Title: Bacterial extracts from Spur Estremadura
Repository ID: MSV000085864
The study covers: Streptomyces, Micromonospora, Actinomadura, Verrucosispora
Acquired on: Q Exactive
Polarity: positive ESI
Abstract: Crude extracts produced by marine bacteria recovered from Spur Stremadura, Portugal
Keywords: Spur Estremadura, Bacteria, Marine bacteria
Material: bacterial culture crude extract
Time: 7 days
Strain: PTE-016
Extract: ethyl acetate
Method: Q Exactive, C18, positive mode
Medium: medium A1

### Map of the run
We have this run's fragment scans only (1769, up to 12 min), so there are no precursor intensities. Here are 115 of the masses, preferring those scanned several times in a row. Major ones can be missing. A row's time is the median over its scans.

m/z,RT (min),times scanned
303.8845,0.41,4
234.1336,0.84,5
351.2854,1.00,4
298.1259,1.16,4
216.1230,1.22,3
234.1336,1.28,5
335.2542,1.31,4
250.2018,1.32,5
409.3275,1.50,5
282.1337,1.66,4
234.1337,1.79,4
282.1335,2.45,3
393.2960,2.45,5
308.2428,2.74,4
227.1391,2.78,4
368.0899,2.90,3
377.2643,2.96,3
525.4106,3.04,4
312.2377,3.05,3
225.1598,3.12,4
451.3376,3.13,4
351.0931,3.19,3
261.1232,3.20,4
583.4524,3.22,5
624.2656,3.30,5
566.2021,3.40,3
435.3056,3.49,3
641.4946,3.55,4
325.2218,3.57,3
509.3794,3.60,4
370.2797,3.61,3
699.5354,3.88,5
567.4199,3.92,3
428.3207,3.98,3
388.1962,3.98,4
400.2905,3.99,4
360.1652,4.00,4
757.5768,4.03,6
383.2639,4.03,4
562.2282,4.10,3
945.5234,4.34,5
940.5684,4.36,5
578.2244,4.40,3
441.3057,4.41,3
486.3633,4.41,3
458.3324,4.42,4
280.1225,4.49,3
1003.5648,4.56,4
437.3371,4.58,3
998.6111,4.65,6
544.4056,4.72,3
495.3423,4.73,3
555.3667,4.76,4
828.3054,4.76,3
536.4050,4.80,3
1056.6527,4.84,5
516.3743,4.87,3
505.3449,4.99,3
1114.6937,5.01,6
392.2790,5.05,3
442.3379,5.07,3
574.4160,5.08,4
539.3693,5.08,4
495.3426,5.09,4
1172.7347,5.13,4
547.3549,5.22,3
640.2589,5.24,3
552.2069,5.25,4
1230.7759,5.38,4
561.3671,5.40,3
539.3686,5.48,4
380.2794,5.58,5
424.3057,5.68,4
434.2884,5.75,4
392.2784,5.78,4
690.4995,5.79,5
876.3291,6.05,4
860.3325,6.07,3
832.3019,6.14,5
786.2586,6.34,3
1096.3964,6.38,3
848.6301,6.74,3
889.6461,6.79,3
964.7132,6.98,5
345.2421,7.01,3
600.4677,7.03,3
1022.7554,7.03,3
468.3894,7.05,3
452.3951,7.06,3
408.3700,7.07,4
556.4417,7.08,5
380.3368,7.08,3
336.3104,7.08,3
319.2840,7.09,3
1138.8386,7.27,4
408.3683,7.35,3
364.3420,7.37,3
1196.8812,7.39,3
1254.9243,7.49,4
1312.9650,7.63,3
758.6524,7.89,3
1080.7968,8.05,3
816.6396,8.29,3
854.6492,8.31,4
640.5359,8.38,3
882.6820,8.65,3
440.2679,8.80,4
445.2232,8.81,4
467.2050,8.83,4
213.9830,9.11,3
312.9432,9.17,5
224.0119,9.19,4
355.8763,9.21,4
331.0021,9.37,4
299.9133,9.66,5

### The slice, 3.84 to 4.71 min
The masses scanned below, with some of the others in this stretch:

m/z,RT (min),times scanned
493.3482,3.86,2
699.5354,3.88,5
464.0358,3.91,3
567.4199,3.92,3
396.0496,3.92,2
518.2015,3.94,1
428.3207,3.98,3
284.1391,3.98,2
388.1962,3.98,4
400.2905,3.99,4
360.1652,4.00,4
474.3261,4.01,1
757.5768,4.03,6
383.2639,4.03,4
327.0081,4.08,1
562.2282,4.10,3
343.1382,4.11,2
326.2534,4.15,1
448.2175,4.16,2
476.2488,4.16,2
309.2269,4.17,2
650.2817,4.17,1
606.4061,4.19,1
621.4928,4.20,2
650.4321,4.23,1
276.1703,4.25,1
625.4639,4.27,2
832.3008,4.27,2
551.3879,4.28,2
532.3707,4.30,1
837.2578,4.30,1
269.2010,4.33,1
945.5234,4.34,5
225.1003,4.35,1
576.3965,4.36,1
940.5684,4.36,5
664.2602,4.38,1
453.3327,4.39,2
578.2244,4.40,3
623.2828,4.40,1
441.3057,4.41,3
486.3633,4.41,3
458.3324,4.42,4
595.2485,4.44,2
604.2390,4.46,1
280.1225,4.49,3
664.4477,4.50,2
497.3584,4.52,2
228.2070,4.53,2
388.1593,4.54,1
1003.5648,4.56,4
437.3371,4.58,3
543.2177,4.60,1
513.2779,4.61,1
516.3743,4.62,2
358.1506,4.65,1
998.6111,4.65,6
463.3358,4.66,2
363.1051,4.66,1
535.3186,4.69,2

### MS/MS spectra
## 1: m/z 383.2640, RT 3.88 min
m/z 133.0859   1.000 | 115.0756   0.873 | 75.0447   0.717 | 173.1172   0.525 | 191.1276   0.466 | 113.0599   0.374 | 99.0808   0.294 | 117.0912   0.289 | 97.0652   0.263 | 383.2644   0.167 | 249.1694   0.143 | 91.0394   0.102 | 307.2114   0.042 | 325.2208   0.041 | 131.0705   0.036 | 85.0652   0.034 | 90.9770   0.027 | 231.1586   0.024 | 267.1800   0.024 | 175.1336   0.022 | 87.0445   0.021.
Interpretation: Ion C18H39O8+, likely [M+H]+ of C18H38O8; structure open.
Peak assignments: 75.0447 = C3H7O2+ | 91.0394 = C3H7O3+ | 97.0652 = C6H9O+ | 99.0808 = C6H11O+ | 113.0599 = C6H9O2+ | 115.0756 = C6H11O2+ | 117.0912 = C6H13O2+ | 133.0859 = C6H13O3+ | 173.1172 = C9H17O3+ | 191.1276 = C9H19O4+ | 249.1694 = C12H25O5+ | 307.2114 = C15H31O6+ | 383.2644 = precursor

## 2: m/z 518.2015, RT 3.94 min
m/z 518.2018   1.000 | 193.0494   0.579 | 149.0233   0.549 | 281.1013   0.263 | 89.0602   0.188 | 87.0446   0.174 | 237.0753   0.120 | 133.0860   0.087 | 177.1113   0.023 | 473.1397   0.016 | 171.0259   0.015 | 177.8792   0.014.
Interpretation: The ion is best explained as C26H32NO10+.
Peak assignments: 87.0446 = C4H7O2+ | 89.0602 = C4H9O2+ | 133.0860 = C6H13O3+ | 149.0233 = C8H5O3+ | 193.0494 = C10H9O4+ | 237.0753 = C12H13O5+ | 281.1013 = C14H17O6+ | 518.2018 = precursor

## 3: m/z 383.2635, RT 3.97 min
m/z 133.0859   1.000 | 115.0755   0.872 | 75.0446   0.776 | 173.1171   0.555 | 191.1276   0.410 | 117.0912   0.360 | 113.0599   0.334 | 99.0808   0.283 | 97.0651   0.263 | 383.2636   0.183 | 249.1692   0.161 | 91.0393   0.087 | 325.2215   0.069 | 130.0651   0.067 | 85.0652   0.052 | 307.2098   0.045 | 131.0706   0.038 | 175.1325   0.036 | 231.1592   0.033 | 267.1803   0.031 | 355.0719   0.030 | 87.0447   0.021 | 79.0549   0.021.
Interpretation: Ion C18H39O8+, likely [M+H]+ of C18H38O8; structure open.
Peak assignments: 75.0446 = C3H7O2+ | 85.0652 = C5H9O+ | 91.0393 = C3H7O3+ | 97.0651 = C6H9O+ | 99.0808 = C6H11O+ | 113.0599 = C6H9O2+ | 115.0755 = C6H11O2+ | 117.0912 = C6H13O2+ | 133.0859 = C6H13O3+ | 173.1171 = C9H17O3+ | 191.1276 = C9H19O4+ | 249.1692 = C12H25O5+ | 325.2215 = C15H33O7+ | 383.2636 = precursor

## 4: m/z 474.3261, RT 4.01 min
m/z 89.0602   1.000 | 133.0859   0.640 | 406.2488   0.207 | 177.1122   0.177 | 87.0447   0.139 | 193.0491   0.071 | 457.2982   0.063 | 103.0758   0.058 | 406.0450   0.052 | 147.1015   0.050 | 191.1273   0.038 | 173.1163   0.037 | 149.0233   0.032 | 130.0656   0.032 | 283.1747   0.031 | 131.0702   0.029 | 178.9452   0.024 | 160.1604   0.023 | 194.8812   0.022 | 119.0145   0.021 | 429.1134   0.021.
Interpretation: Ion C21H48NO10+, likely [M+NH4]+ of C21H44O10; structure open.
Possible structures for C21H44O10 [M+NH4]+ (probability): CCOCCOCCOCCOCCOCCOCCOCCOCCOCCOC, p=12% | other, p=88%
Peak assignments: 87.0447 = C4H7O2+ | 89.0602 = C4H9O2+ | 103.0758 = C5H11O2+ | 133.0859 = C6H13O3+ | 147.1015 = C7H15O3+ | 177.1122 = C8H17O4+ | 193.0491 = C10H9O4+

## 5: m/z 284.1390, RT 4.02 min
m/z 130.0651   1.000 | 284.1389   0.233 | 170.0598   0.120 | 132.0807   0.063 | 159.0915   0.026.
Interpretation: cyclo(L-Trp-L-Pro), C16H17N3O2, [M+H]+, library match (level 2). SMILES O=C1NC(Cc2c[nH]c3ccccc23)C(=O)N2CCCC12.
Peak assignments: 130.0651 = C9H8N+ indolylmethyl (quinolinium) | 132.0807 = C9H10N+ (*Cc1c[nH]c2ccccc12) | 159.0915 = C10H11N2+ tryptophan immonium | 170.0598 = C11H8NO+ | 284.1389 = precursor

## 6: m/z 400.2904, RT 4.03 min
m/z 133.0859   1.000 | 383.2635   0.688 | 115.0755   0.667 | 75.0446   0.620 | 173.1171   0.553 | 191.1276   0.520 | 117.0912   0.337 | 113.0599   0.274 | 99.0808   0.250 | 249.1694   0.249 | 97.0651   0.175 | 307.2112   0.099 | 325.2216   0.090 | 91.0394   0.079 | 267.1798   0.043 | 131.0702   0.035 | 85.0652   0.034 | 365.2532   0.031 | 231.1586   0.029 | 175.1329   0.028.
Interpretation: Elutes with scan 1, and the two masses fit one molecule, C18H38O8, as [M+H]+ there and [M+NH4]+ here. That would make the ion C18H42NO8+.
Peak assignments: 75.0446 = C3H7O2+ | 91.0394 = C3H7O3+ | 97.0651 = C6H9O+ | 99.0808 = C6H11O+ | 113.0599 = C6H9O2+ | 115.0755 = C6H11O2+ | 117.0912 = C6H13O2+ | 133.0859 = C6H13O3+ | 173.1171 = C9H17O3+ | 191.1276 = C9H19O4+ | 267.1798 = C12H27O6+ | 307.2112 = C15H31O6+ | 325.2216 = C15H33O7+ | 383.2635 = C18H39O8+

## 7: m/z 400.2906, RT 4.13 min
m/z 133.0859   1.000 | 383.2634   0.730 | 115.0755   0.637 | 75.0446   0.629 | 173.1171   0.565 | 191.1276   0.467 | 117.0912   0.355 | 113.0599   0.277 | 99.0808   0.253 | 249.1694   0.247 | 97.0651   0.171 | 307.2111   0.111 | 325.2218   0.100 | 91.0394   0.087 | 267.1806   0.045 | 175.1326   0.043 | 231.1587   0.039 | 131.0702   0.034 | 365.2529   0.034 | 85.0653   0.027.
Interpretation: This mass peaks at the same time as that of scan 1, and together they fit one molecule, C18H38O8, as [M+H]+ there and [M+NH4]+ here. That would make the ion C18H42NO8+.
Peak assignments: 75.0446 = C3H7O2+ | 91.0394 = C3H7O3+ | 97.0651 = C6H9O+ | 99.0808 = C6H11O+ | 113.0599 = C6H9O2+ | 115.0755 = C6H11O2+ | 117.0912 = C6H13O2+ | 133.0859 = C6H13O3+ | 173.1171 = C9H17O3+ | 175.1326 = C9H19O3+ | 191.1276 = C9H19O4+ | 267.1806 = C12H27O6+ | 307.2111 = C15H31O6+ | 325.2218 = C15H33O7+ | 383.2634 = C18H39O8+

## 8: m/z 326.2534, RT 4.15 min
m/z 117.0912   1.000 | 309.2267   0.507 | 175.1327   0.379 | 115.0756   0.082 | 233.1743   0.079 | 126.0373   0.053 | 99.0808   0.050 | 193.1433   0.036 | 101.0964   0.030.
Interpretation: Tentatively PPG (5), CC(O)COC(C)COC(C)COC(C)COC(C)CO or a related isomer (C15H32O6, [M+NH4]+).
Possible structures for C15H32O6 [M+NH4]+ (probability): PPG (5), CC(O)COC(C)COC(C)COC(C)COC(C)CO, p=33% | OCCCOCCCOCCCOCCCOCCCO, p=22% | CC(O)COCC(C)OCC(C)OCC(C)OCC(C)O (in silico), p=6% | CC(O)COC(C)COCC(C)OCC(C)OCC(C)O, p=4% | CC(O)COCC(C)OC(C)COCC(C)OC(C)CO, p=3% | other, p=32%
Peak assignments: 99.0808 = C6H11O+ | 115.0756 = C6H11O2+ | 117.0912 = C6H13O2+ | 175.1327 = C9H19O3+ | 233.1743 = C12H25O4+ | 309.2267 = C15H33O6+

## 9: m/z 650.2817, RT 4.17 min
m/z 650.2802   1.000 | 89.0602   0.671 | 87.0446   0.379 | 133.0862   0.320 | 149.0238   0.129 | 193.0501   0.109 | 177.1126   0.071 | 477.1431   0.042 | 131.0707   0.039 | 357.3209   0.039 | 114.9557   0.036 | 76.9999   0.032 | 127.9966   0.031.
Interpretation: Low-mass fragments fit 133.0862 C6H13O3+, 131.0707 C6H11O3+, 89.0602 C4H9O2+, 87.0446 C4H7O2+. Commonly read as 133.0862 (polyethylene glycol unit), 89.0602 (polyethylene glycol unit), though other structures fit. Formula: undetermined. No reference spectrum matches.

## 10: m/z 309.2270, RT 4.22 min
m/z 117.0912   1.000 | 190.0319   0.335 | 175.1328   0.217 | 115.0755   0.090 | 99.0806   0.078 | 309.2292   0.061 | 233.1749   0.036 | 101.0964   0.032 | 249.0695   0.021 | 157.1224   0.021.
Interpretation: Appears at about the same time as scan 8, and together they fit one molecule, C15H32O6, as [M+NH4]+ there and [M+H]+ here. The ion is then C15H33O6+.
Possible structures for C15H32O6 [M+H]+ (probability): PPG (5), CC(O)COC(C)COC(C)COC(C)COC(C)CO, p=20% | OCCCOCCCOCCCOCCCOCCCO, p=10% | CC(O)COCC(C)OC(C)COCC(C)OC(C)CO, p=8% | CC(O)COC(C)COCC(C)OCC(C)OCC(C)O, p=5% | CC(O)COCC(C)OCC(C)OCC(C)OCC(C)O (in silico), p=3% | other, p=54%
Peak assignments: 99.0806 = C6H11O+ | 115.0755 = C6H11O2+ | 117.0912 = C6H13O2+ | 175.1328 = C9H19O3+ | 309.2292 = precursor

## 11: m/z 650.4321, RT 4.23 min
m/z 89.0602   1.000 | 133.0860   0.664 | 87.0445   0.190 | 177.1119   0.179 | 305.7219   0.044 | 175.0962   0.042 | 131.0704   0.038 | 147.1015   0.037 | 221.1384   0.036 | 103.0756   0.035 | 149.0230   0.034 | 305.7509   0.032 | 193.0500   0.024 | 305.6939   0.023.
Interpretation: Ion C29H64NO14+, likely [M+NH4]+ of C29H60O14; structure open.
Peak assignments: 87.0445 = C4H7O2+ | 89.0602 = C4H9O2+ | 133.0860 = C6H13O3+ | 175.0962 = C8H15O4+ | 177.1119 = C8H17O4+

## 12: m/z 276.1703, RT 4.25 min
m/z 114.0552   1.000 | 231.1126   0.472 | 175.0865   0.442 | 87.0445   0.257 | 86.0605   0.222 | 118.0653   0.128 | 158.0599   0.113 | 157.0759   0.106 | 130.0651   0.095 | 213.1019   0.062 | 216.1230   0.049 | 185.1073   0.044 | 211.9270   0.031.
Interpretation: Best ion formula, uncertain: C15H22N3O2+.
Peak assignments: 86.0605 = C4H8NO+ | 87.0445 = C4H7O2+ | 114.0552 = C5H8NO2+ | 118.0653 = C8H8N+ | 130.0651 = C9H8N+ | 157.0759 = C10H9N2+ | 158.0599 = C10H8NO+ | 175.0865 = C10H11N2O+ | 185.1073 = C12H13N2+ | 213.1019 = C13H13N2O+ | 231.1126 = C13H15N2O2+

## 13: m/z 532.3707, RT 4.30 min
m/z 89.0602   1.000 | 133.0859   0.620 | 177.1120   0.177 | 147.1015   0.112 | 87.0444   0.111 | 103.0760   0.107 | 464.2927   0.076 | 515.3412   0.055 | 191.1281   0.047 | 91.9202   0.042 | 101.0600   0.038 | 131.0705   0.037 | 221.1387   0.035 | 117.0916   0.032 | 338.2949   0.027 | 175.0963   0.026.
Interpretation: Ion C24H54NO11+, likely [M+NH4]+ of C24H50O11; structure open.
Possible structures for C24H50O11 [M+NH4]+ (probability): CC(CO)OCC(C)OCC(C)OCC(C)OCCOCCOCCOCCOCCOCCO (in silico), p=8% | CCCCOCCOCCOCCOCCOCCOCCOCCOCCOCCOCCO, p=8% | CCC(C)OCCOCCOCCOCCOCCOCCOCCOCCOCCOCCO, p=4% | other, p=80%
Peak assignments: 87.0444 = C4H7O2+ | 89.0602 = C4H9O2+ | 103.0760 = C5H11O2+ | 133.0859 = C6H13O3+ | 147.1015 = C7H15O3+ | 177.1120 = C8H17O4+ | 191.1281 = C9H19O4+ | 515.3412 = C24H51O11+

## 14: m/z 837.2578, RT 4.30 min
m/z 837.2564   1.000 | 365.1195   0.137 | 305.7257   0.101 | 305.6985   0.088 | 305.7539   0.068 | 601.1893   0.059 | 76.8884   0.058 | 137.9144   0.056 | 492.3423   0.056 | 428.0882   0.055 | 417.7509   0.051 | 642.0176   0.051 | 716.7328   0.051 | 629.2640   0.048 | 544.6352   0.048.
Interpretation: Ion formula C40H46NaO18+; adduct and structure open. A better scan would help confirm this.

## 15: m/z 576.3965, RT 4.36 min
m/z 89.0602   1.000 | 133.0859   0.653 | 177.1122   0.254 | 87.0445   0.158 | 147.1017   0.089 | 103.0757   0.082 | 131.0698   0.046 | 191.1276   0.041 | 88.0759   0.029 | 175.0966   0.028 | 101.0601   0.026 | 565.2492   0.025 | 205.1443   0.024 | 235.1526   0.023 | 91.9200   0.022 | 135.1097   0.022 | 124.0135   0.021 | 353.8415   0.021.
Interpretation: Ion C26H58NO12+, likely [M+NH4]+ of C26H54O12; structure open. Class: Organooxygen compounds.
Possible structures for C26H54O12 [M+NH4]+ (probability): COCCOCCOCCOCCOCCOCCOCCOCCOCCOCCOCCOC(C)C, p=21% | CCCOCCOCCOCCOCCOCCOCCOCCOCCOCCOCCOCCOC, p=9% | CCCOCCOCCOCCOCC(COCCOCCOCCOC)OCCOCCOCCOC, p=4% | other, p=66%
Peak assignments: 87.0445 = C4H7O2+ | 89.0602 = C4H9O2+ | 103.0757 = C5H11O2+ | 131.0698 = C6H11O3+ | 133.0859 = C6H13O3+ | 147.1017 = C7H15O3+ | 177.1122 = C8H17O4+ | 191.1276 = C9H19O4+

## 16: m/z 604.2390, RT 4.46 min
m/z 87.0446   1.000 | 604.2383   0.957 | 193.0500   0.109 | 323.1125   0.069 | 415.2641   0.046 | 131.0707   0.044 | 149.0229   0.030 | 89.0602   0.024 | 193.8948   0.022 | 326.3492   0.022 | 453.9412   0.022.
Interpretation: Candidate ion formulas, none certain: C30H38NO12+ 0.74. If C30H38NO12+: peaks explained: 323.1125 C16H19O7+, 193.0500 C10H9O4+, 131.0707 C6H11O3+, 87.0446 C4H7O2+. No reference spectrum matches.

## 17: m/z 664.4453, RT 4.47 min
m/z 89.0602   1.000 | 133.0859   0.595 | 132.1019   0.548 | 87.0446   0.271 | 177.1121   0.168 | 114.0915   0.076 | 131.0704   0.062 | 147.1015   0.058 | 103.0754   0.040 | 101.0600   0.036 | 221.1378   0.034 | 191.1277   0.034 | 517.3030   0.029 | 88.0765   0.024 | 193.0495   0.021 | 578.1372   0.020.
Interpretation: Ion formula C30H66NO14+; adduct and structure open.
Peak assignments: 87.0446 = C4H7O2+ | 89.0602 = C4H9O2+ | 103.0754 = C5H11O2+ | 131.0704 = C6H11O3+ | 133.0859 = C6H13O3+ | 147.1015 = C7H15O3+ | 177.1121 = C8H17O4+

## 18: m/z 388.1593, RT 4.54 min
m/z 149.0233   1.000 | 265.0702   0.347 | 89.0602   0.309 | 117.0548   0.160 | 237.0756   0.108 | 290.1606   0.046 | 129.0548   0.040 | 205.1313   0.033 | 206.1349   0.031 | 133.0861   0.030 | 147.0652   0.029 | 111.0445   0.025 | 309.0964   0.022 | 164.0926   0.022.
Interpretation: Ion C17H26NO9+, likely [M+NH4]+ of C17H22O9; structure open.
Peak assignments: 89.0602 = C4H9O2+ | 117.0548 = C5H9O3+ | 149.0233 = C8H5O3+ | 237.0756 = C12H13O5+ | 290.1606 = C13H24NO6+

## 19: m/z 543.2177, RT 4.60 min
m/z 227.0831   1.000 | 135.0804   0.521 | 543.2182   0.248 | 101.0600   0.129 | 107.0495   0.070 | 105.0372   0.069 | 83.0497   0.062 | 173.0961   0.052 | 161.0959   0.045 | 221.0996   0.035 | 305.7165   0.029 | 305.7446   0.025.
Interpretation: Low-mass fragments fit 135.0804 C9H11O+, 107.0495 C7H7O+, 101.0600 C5H9O2+, 83.0497 C5H7O+. Formula: undetermined. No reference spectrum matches.

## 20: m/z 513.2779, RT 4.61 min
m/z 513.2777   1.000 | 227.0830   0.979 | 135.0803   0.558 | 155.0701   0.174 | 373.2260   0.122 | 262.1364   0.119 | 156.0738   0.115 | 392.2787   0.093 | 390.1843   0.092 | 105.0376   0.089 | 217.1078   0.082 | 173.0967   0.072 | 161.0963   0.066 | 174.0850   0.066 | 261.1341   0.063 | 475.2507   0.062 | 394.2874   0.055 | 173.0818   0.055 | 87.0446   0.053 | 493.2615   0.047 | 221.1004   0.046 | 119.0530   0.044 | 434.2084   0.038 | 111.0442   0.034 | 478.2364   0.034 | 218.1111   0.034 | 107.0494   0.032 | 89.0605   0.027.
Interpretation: Low-mass fragments fit 173.0818 C9H9N4+, 155.0701 C8H11O3+, 135.0803 C9H11O+, 87.0446 C4H7O2+. Formula: undetermined. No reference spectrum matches.

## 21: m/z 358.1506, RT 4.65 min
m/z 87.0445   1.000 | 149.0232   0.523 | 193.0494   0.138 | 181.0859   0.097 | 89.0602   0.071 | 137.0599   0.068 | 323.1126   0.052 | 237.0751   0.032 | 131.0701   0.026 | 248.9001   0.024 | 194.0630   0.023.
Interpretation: Ion C16H24NO8+, likely [M+NH4]+ of C16H20O8; structure open.
Possible structures for C16H20O8 [M+NH4]+ (probability): CC(=O)OCCOCCOC(=O)c1ccccc1C(=O)OCCO (in silico), p=13% | other, p=87%
Peak assignments: 87.0445 = C4H7O2+ | 89.0602 = C4H9O2+ | 137.0599 = C8H9O2+ | 149.0232 = C8H5O3+ | 181.0859 = C10H13O3+ | 193.0494 = C10H9O4+ | 323.1126 = C16H19O7+

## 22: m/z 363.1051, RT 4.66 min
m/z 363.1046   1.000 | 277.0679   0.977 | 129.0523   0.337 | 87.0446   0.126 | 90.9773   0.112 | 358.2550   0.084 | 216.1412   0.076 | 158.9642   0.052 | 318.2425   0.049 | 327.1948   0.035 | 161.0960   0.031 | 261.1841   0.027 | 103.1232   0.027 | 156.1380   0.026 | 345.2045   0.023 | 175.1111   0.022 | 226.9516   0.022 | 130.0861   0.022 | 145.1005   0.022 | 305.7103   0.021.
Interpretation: Comes out with scan 21, and the two masses fit one molecule, C16H20O8, as [M+NH4]+ there and [M+Na]+ here. So this ion is probably C16H20NaO8+.
Possible structures for C16H20O8 [M+Na]+ (probability): CC(=O)OCCOC(=O)c1ccccc1C(=O)OCCOCCO (in silico), p=5% | O=C(O)CCCOC(=O)c1ccccc1C(=O)OCCOCCO (in silico), p=5% | other, p=90%
Peak assignments: 87.0446 = C4H7O2+ | 129.0523 = C4H10NaO3+ | 277.0679 = C12H14NaO6+ | 363.1046 = precursor

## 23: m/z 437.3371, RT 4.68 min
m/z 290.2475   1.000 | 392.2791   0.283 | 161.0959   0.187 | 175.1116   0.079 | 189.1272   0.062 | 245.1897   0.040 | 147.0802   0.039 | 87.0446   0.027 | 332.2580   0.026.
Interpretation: Level 4: C25H44N2O4 | [M+H]+.
Peak assignments: 161.0959 = C11H13O+ | 175.1116 = C12H15O+ | 189.1272 = C13H17O+ | 245.1897 = C17H25O+ | 290.2475 = C19H32NO+ | 392.2791 = C23H38NO4+

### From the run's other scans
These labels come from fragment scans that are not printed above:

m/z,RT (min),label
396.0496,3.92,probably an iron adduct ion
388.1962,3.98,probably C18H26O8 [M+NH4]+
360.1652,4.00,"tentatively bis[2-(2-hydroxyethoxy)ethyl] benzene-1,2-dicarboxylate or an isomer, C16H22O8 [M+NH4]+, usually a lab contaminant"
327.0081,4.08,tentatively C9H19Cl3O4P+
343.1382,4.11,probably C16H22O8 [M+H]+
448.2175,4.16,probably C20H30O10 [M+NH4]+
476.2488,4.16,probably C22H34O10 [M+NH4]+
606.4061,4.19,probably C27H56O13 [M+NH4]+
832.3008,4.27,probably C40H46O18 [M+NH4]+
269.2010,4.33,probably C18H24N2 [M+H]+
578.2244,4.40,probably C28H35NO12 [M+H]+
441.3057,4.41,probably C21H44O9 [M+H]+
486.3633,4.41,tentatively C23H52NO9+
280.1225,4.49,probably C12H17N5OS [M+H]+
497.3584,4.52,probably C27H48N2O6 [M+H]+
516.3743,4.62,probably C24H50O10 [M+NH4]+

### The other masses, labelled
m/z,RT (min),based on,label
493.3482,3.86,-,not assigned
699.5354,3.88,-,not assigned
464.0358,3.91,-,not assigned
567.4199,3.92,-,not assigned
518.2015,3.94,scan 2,C26H32NO10+
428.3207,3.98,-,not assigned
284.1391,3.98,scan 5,"putatively cyclo(L-Trp-L-Pro), C16H17N3O2 [M+H]+"
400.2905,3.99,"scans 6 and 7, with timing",probably [M+NH4]+ of the molecule that gives 383.2639 (C18H38O8)
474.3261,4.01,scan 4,probably C21H44O10 [M+NH4]+
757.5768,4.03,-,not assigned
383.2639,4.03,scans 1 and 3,probably C18H38O8 [M+H]+
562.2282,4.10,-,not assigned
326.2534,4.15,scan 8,"tentatively PPG (5) or an isomer, C15H32O6 [M+NH4]+, usually a lab contaminant"
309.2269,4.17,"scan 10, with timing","probably [M+H]+ of the molecule that gives 326.2534 (tentatively PPG (5) or an isomer), usually a lab contaminant"
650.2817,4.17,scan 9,not assigned
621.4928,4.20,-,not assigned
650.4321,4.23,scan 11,probably C29H60O14 [M+NH4]+
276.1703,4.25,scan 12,tentatively C15H22N3O2+
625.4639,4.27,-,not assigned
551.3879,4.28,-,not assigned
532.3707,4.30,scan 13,probably C24H50O11 [M+NH4]+
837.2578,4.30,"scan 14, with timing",probably [M+Na]+ of the molecule that gives 832.3008 (C40H46O18)
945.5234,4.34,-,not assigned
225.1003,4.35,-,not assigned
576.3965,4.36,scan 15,probably C26H54O12 [M+NH4]+
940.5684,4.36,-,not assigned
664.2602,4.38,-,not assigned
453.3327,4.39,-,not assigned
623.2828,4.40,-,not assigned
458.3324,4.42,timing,probably [M+NH4]+ of the molecule that gives 441.3057 (C21H44O9)
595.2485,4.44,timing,probably [M+NH4]+ of the molecule that gives 578.2244 (C28H35NO12)
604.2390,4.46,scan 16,not assigned
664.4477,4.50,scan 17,C30H66NO14+
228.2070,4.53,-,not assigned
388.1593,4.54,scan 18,probably C17H22O9 [M+NH4]+
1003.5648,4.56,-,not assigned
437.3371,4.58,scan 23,probably C25H44N2O4 [M+H]+
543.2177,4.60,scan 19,not assigned
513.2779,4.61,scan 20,not assigned
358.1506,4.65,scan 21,probably C16H20O8 [M+NH4]+
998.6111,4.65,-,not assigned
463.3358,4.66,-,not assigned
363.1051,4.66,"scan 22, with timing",probably [M+Na]+ of the molecule that gives 358.1506 (C16H20O8)
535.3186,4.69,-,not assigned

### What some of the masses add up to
- At 4.03 min, 2 masses probably come from one molecule, C18H38O8: 383.2639 [M+H]+ and 400.2905 [M+NH4]+.
- At 4.15 min, 2 masses probably come from one molecule, tentatively PPG (5) or an isomer (C15H32O6), usually a lab contaminant: 326.2534 [M+NH4]+ and 309.2269 [M+H]+.
- At 4.27 min, 2 masses probably come from one molecule, C40H46O18: 832.3008 [M+NH4]+ and 837.2578 [M+Na]+.
- At 4.40 min, 2 masses probably come from one molecule, C28H35NO12: 578.2244 [M+H]+ and 595.2485 [M+NH4]+.
- At 4.41 min, 2 masses probably come from one molecule, C21H44O9: 441.3057 [M+H]+ and 458.3324 [M+NH4]+.
- At 4.65 min, 2 masses probably come from one molecule, C16H20O8: 358.1506 [M+NH4]+ and 363.1051 [M+Na]+.